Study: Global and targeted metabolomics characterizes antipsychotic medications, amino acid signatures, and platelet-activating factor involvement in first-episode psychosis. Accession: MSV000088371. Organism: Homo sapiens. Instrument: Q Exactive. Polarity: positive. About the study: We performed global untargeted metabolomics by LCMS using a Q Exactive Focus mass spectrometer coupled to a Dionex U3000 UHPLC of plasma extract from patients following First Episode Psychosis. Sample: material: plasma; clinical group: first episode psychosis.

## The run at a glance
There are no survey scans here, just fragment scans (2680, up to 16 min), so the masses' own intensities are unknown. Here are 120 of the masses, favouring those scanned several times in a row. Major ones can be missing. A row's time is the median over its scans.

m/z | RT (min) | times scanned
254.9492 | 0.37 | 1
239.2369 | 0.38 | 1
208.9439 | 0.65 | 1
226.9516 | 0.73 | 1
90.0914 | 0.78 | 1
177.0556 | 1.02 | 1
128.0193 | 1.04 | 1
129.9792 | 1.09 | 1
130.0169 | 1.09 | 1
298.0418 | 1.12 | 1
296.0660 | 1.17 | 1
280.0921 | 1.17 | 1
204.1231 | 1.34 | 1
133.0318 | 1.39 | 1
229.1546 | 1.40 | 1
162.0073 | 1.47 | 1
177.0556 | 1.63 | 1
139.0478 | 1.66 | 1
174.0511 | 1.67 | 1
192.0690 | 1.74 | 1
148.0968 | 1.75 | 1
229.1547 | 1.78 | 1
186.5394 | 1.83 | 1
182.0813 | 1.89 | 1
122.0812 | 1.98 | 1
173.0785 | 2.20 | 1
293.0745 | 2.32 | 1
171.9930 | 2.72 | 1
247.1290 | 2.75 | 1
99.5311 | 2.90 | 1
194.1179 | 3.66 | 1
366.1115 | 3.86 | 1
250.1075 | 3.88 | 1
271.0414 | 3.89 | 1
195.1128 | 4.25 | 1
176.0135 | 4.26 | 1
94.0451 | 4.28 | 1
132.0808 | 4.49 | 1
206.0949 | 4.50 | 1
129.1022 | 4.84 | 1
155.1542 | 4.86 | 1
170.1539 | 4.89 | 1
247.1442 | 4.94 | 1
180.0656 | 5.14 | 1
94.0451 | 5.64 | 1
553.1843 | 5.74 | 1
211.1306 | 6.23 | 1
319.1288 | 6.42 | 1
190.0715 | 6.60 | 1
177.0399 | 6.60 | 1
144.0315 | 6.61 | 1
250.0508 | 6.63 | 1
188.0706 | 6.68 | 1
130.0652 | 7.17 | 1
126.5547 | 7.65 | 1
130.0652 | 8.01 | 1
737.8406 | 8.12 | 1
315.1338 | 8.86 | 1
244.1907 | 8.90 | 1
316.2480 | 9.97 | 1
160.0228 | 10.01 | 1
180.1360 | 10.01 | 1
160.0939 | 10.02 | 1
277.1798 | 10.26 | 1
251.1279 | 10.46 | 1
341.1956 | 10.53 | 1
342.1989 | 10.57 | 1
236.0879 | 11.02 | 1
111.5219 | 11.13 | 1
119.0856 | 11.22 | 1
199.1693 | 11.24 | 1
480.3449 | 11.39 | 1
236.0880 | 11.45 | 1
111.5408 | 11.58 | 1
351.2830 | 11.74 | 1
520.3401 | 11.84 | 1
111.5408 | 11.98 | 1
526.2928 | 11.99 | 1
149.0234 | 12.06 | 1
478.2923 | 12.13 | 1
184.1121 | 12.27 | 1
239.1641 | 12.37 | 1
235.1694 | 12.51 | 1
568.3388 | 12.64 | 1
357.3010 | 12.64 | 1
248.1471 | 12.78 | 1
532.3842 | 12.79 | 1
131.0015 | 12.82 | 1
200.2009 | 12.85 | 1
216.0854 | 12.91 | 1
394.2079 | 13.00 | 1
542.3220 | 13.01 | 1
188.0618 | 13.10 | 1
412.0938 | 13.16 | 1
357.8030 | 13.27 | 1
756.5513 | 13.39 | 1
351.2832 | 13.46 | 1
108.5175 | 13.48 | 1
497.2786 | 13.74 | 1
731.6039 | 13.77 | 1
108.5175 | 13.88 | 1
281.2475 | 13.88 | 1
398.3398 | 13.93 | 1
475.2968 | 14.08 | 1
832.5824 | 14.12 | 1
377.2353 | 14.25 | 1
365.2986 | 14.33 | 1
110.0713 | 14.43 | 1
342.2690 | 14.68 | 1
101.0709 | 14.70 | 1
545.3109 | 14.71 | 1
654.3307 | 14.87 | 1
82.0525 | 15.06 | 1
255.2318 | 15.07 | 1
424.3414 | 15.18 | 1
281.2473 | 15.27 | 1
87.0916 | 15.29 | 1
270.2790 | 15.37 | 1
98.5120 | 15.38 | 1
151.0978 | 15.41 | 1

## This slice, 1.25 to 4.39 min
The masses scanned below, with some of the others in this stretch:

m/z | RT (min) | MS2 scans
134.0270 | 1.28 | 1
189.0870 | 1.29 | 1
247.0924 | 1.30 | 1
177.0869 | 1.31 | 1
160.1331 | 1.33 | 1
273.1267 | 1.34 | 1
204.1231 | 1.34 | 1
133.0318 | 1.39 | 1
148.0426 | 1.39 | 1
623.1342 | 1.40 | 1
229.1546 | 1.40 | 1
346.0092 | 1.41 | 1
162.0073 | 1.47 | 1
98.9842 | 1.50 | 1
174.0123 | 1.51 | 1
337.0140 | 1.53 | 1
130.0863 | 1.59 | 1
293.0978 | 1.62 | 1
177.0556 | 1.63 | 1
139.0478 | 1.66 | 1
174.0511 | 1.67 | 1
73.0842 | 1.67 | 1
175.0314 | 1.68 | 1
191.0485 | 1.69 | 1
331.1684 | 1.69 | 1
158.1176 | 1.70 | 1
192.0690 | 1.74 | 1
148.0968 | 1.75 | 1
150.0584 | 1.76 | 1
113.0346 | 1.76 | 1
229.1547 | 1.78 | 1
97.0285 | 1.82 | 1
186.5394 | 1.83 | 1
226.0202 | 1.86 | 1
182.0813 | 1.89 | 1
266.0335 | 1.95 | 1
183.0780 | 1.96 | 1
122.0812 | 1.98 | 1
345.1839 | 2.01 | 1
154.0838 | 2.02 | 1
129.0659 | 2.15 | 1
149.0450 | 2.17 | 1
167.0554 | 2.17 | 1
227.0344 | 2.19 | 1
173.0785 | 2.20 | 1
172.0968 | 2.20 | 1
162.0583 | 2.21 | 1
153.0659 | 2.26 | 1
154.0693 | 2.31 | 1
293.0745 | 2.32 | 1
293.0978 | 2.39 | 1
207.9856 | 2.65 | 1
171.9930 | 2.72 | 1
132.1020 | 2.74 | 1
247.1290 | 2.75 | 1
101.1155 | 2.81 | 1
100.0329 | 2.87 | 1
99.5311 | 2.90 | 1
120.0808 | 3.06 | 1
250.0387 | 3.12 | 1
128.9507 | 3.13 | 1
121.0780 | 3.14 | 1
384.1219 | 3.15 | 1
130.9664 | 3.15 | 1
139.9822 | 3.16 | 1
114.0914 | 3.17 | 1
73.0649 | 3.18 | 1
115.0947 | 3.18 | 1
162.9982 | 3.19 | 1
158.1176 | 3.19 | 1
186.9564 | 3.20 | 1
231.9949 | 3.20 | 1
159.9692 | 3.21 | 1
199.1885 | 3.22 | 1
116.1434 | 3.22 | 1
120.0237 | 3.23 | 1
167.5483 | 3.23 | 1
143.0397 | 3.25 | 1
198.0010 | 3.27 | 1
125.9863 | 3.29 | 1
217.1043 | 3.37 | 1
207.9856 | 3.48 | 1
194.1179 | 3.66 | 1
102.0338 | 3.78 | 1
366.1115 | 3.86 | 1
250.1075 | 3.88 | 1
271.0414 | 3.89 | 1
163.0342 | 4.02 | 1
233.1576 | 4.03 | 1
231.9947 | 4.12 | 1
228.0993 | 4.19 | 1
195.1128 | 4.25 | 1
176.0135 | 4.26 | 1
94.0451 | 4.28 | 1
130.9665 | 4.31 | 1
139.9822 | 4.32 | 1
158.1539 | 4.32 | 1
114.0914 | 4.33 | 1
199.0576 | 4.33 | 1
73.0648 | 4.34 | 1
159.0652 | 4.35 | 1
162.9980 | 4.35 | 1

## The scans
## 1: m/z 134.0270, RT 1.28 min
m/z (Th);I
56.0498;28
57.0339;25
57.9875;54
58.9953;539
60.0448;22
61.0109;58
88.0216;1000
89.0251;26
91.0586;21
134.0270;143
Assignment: Level 2: Thiazolidine-4-carboxylic acid | C4H7NO2S | [M+H]+ | O=C(O)C1CSCN1

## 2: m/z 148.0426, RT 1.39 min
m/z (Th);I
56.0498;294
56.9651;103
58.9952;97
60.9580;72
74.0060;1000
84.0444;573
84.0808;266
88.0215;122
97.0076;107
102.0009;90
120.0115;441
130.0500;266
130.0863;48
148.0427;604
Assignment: Peaks explained: 120.0115 C3H6NO2S+, 84.0444 C4H6NO+, 74.0060 C2H4NS+. Ion formula probably C5H10NO2S+. (p = 0.90)

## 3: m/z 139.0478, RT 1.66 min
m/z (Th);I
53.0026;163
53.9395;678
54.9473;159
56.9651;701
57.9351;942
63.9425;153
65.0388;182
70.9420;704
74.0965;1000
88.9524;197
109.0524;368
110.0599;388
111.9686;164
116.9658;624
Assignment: No annotation.

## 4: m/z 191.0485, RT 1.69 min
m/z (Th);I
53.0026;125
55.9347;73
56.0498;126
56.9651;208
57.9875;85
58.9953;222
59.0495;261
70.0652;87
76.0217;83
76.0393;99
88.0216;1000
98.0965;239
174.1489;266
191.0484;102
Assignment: Ion formula probably C6H11N2O3S+. This spectrum alone may not be enough to confirm it. (p = 0.84).
Chance of each structure for C6H10N2O3S [M+H]+: 2-[[(4R)-1,3-thiazolidine-4-carbonyl]amino]acetic acid, O=C(O)CNC(=O)C1CSCN1 (in silico) (0.16); not listed (0.84)

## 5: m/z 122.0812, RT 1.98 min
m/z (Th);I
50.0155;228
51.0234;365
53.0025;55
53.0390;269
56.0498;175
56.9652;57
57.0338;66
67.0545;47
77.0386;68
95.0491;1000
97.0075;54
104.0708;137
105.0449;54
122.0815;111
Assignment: Ion formula probably C4H12NO3+. This spectrum alone may not be enough to confirm it.

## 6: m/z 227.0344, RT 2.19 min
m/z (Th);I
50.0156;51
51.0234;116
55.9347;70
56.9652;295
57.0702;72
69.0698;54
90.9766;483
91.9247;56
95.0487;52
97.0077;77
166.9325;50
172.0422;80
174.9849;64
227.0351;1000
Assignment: Ion formula probably C8H12NaO4S+. Another ion of the same compound would help confirm this.

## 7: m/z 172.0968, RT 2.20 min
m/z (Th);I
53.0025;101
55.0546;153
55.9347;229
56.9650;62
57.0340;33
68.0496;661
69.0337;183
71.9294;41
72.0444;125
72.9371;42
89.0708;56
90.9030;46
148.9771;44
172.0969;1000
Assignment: Assigned ions: 69.0337 C4H5O+, 68.0496 C4H6N+. Ion formula C8H14NO3+; adduct and structure open. (p = 0.99)

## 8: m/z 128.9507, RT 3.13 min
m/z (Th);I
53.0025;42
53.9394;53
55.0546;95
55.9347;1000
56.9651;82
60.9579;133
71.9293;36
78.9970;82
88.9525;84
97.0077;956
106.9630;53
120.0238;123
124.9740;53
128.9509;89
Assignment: Reads as iron adduct ion (FeC2H3NO2+). (p = 0.97)

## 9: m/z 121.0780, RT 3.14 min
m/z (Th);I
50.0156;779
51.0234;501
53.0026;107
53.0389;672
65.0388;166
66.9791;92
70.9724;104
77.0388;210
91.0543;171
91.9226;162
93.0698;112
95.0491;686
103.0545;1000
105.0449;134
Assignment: By mass alone: 91.0543 C7H7+, 77.0388 C6H5+, 65.0388 C5H5+, 53.0389 C4H5+, 51.0234 C4H3+.

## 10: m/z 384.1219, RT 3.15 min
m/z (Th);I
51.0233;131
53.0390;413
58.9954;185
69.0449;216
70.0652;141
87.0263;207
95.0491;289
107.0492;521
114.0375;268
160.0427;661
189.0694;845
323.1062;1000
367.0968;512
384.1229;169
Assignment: Likely formula C16H21N3O6S ([M+H]+, ion C16H22N3O6S+). (p = 0.77). Class: Carboxylic acids and derivatives.
Chance of each structure for C16H21N3O6S [M+H]+: amoxicilloic acid, CC1(C)SC(C(NC(=O)C(N)c2ccc(O)cc2)C(=O)O)NC1C(=O)O (0.50); CC(C)(S)C(N=CC(NC(=O)C(N)c1ccc(O)cc1)C(=O)O)C(=O)O (0.04); not listed (0.46)

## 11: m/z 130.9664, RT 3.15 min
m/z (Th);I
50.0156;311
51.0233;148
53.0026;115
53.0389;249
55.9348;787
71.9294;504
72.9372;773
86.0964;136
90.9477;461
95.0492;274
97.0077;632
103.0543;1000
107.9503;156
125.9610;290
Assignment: Reads as iron adduct ion (FeC2H5NO2+). (p = 0.97)

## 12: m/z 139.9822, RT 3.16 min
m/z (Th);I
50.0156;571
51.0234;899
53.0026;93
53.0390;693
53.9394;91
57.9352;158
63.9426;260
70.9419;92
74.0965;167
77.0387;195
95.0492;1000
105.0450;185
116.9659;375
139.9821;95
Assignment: Unassigned.

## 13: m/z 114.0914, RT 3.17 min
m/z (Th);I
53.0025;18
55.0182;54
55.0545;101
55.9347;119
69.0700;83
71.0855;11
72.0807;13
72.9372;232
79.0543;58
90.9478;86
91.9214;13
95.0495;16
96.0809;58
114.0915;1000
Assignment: Ion formula C6H12NO+; adduct and structure open.

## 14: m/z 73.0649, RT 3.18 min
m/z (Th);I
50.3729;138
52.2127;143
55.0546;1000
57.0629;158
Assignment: Likely formula C4H8O ([M+H]+, ion C4H9O+). A better scan would help confirm this. (p = 0.90).
Chance of each structure for C4H8O [M+H]+: Butanone, CCC(C)=O (0.28); 2-methylpropanal, CC(C)C=O (0.12); Tetrahydrofuran, C1CCOC1 (0.06); 3-Buten-1-ol, C=CCCO (0.05); Cyclobutanol, OC1CCC1 (0.03); not listed (0.46)

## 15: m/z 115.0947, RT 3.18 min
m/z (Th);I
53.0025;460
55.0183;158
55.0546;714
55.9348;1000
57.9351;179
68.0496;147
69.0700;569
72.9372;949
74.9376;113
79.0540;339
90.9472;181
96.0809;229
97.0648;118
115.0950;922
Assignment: Ion formula C6H12NO+; adduct and structure open. The selected precursor is its M+1 isotope peak. (p = 0.98)

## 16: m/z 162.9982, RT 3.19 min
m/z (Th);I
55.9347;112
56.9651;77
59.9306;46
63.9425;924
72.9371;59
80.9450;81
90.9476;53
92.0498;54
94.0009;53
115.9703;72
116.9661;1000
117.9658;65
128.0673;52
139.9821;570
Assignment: Reads as inorganic or metal-containing ion. (p = 0.80)

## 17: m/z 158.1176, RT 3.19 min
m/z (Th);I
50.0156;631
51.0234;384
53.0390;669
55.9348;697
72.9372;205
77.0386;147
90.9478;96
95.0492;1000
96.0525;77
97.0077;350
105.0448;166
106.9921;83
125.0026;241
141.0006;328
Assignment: Ion formula probably C8H16NO2+. This spectrum alone may not be enough to confirm it. (p = 0.71)

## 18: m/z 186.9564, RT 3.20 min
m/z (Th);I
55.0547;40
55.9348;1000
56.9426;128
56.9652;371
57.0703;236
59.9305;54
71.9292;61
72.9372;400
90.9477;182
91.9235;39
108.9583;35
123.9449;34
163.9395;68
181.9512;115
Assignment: Reads as inorganic or metal-containing ion. (p = 0.80)

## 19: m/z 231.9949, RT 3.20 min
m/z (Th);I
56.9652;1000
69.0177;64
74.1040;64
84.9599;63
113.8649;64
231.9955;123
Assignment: Reads as inorganic or metal-containing ion. A better scan would help confirm this. (p = 0.78)

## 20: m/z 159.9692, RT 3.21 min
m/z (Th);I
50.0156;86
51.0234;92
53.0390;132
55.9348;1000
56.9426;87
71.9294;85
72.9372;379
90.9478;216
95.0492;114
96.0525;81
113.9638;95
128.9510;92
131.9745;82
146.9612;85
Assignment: Reads as iron adduct ion (FeC3H6NO3+). (p = 0.97)

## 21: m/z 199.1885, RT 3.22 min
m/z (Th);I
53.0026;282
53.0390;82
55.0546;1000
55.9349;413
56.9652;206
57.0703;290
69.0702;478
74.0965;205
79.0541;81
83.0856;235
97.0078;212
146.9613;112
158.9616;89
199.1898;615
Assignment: By mass alone: 74.0965 C4H12N+.

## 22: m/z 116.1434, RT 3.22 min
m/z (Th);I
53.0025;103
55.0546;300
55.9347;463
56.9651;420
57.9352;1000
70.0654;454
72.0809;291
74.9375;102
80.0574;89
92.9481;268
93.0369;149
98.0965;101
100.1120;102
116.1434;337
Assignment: By mass alone: 100.1120 C6H14N+, 72.0809 C4H10N+.

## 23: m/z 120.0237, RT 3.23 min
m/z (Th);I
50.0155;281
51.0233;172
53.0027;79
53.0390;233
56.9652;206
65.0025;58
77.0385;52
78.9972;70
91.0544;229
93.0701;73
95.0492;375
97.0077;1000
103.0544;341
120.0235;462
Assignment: Not annotated.

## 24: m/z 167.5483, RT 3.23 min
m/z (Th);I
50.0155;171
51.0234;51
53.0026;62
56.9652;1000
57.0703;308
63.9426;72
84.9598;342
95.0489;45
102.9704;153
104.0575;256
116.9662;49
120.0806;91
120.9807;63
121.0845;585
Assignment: Reads as inorganic or metal-containing ion. A better scan would help confirm this. (p = 0.78)

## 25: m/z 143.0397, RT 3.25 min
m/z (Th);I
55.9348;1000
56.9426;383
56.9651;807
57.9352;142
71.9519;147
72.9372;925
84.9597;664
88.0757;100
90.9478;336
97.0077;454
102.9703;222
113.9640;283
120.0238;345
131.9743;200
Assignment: Not annotated.

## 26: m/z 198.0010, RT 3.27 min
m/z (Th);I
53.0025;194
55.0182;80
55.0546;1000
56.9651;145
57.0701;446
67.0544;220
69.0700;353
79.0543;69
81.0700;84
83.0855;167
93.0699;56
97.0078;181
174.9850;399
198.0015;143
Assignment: Unknown.

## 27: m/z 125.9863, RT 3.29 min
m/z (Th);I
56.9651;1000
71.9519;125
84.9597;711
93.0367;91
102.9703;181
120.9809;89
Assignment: Reads as inorganic or metal-containing ion. (p = 0.80)

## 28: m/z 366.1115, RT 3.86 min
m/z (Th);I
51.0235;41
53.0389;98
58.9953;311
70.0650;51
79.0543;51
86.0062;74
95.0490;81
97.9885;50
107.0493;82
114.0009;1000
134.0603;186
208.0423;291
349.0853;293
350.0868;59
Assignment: [M+H]+ of C16H19N3O5S. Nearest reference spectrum Amoxicillin, CC1(C)SC2C(NC(=O)C(N)c3ccc(O)cc3)C(=O)N2C1C(=O)O; the fit is partial, so an isomer is as likely.

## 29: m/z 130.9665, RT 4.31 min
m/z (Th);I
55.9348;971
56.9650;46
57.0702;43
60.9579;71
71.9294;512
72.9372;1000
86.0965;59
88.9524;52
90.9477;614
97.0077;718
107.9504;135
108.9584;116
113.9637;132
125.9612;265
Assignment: Reads as inorganic or metal-containing ion. (p = 0.80)

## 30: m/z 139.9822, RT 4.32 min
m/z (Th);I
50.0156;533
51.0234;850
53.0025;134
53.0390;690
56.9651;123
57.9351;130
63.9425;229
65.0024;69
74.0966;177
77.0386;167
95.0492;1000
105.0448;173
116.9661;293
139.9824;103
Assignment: Unknown.

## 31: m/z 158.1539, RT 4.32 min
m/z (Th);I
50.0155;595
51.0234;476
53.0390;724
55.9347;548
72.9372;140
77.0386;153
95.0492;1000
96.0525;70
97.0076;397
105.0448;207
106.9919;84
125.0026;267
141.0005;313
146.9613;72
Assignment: Ion formula probably C9H20NO+. This spectrum alone may not be enough to confirm it. Much of the strong signal is not assigned to this ion.

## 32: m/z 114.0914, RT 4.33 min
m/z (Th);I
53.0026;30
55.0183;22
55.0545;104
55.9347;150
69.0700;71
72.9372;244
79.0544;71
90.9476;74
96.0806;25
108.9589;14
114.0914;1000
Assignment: Peaks explained: 79.0544 C6H7+, 69.0700 C5H9+, 55.0545 C4H7+, 53.0026 C3HO+. Ion formula C6H12NO+; adduct and structure open.

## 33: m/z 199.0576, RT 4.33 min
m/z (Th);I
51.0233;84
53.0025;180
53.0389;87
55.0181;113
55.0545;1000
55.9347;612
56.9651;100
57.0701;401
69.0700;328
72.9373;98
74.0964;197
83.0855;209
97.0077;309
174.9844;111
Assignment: By mass alone: 69.0700 C5H9+, 57.0701 C4H9+, 55.0545 C4H7+, 55.0181 C3H3O+, 53.0389 C4H5+.

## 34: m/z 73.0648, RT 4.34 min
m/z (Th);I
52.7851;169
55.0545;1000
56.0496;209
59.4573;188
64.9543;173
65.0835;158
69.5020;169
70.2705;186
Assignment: Ion formula C4H9O+; adduct and structure open. A better scan would help confirm this.

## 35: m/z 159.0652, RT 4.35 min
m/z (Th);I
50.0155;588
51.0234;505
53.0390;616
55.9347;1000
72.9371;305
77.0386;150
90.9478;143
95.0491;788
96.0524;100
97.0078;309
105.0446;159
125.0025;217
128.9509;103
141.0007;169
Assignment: Likely formula C7H10O4 ([M+H]+, ion C7H11O4+). (p = 0.88)

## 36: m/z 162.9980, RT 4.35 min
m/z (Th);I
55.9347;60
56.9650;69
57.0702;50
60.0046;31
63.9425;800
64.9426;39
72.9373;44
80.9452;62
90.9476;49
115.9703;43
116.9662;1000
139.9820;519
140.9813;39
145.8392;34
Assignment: Reads as inorganic or metal-containing ion. (p = 0.80)

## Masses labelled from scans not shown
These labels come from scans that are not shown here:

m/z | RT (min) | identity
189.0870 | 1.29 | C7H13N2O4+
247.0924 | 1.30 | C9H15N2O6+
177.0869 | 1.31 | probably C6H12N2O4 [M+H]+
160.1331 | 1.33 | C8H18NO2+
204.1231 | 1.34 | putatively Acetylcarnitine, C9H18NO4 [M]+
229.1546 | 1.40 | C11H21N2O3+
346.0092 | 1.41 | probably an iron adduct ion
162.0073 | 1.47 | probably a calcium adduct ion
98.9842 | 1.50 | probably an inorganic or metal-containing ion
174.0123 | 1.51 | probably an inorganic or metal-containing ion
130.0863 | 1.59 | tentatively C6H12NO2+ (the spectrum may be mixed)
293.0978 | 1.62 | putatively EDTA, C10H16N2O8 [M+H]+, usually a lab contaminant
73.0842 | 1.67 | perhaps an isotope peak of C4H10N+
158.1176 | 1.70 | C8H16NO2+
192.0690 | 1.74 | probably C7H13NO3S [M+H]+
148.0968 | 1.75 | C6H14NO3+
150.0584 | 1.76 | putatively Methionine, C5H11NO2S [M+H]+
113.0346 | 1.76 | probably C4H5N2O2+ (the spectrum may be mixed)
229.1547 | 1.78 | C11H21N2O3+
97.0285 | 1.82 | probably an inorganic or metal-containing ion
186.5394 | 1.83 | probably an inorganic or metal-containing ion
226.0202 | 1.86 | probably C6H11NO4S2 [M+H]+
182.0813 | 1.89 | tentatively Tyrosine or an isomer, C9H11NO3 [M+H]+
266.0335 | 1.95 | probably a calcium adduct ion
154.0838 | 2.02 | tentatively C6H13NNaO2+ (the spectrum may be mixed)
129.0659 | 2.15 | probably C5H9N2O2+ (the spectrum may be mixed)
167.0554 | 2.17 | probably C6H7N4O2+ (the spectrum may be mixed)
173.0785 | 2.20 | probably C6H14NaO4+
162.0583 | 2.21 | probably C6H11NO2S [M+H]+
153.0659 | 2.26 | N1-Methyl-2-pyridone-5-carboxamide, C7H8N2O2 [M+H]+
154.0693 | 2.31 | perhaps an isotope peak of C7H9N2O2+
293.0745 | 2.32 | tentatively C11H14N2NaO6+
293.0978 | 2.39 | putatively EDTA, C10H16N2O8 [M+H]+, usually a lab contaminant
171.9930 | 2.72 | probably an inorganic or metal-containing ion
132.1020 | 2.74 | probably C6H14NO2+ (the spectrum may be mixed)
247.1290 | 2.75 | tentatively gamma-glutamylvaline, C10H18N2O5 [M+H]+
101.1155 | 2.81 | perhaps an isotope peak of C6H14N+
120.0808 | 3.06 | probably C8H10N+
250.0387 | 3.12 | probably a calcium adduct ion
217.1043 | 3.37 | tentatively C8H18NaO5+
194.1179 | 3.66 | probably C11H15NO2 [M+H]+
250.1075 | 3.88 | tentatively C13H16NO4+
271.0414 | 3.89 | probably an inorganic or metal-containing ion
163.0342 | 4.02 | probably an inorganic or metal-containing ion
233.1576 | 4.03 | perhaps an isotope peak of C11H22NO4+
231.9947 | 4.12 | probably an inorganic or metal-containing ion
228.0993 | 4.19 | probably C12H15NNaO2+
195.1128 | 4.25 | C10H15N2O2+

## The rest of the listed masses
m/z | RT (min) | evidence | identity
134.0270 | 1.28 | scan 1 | putatively Thiazolidine-4-carboxylic acid, C4H7NO2S [M+H]+
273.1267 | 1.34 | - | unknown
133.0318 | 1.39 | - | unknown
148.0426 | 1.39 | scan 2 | tentatively C5H10NO2S+
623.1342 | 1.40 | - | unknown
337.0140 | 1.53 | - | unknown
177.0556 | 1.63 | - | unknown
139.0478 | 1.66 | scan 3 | unknown
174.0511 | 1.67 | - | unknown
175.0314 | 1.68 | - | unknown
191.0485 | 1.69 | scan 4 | tentatively C6H11N2O3S+
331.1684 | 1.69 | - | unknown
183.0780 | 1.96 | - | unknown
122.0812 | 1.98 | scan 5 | tentatively C4H12NO3+
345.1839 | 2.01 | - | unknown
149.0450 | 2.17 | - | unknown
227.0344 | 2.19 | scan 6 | tentatively C8H12NaO4S+
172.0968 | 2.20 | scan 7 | C8H14NO3+
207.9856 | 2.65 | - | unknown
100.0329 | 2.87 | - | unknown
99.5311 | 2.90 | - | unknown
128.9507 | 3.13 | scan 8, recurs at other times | probably an iron adduct ion (perhaps background, or a peak's tail)
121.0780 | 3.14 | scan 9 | unknown
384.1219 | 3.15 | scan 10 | probably C16H21N3O6S [M+H]+
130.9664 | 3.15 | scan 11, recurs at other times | probably an iron adduct ion (perhaps background, or a peak's tail)
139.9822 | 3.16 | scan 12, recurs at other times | unknown (perhaps background, or a peak's tail)
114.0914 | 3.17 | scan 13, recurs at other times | probably C6H12NO+ (perhaps background, or a peak's tail)
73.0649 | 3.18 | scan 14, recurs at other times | probably C4H8O [M+H]+ (perhaps background, or a peak's tail)
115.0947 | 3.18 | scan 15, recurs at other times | perhaps an isotope peak of C6H12NO+ (perhaps background, or a peak's tail)
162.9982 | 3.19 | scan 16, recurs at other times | probably an inorganic or metal-containing ion (perhaps background, or a peak's tail)
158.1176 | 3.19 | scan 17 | tentatively C8H16NO2+
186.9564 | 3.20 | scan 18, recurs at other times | probably an inorganic or metal-containing ion (perhaps background, or a peak's tail)
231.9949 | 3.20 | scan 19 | probably an inorganic or metal-containing ion
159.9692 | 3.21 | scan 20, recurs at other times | probably an iron adduct ion (perhaps background, or a peak's tail)
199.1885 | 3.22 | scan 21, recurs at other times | unknown (perhaps background, or a peak's tail)
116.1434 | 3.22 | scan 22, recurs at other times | unknown (perhaps background, or a peak's tail)
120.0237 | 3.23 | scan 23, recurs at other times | unknown (perhaps background, or a peak's tail)
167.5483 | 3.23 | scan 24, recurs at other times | probably an inorganic or metal-containing ion (perhaps background, or a peak's tail)
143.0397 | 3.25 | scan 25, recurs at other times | unknown (perhaps background, or a peak's tail)
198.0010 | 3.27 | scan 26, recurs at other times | unknown (perhaps background, or a peak's tail)
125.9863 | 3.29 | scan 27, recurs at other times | probably an inorganic or metal-containing ion (perhaps background, or a peak's tail)
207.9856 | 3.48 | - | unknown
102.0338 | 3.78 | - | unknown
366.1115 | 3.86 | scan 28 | tentatively Amoxicillin or an isomer, C16H19N3O5S [M+H]+
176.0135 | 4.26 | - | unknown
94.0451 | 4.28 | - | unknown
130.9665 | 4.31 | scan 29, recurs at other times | probably an inorganic or metal-containing ion (perhaps background, or a peak's tail)
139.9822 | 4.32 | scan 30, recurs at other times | unknown (perhaps background, or a peak's tail)
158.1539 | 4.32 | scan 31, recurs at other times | tentatively C9H20NO+ (the spectrum may be mixed) (perhaps background, or a peak's tail)
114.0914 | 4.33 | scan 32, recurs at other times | probably C6H12NO+ (perhaps background, or a peak's tail)
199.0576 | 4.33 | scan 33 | unknown
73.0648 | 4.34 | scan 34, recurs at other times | probably C4H9O+ (perhaps background, or a peak's tail)
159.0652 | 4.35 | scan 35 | probably C7H10O4 [M+H]+
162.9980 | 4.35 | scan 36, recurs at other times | probably an inorganic or metal-containing ion (perhaps background, or a peak's tail)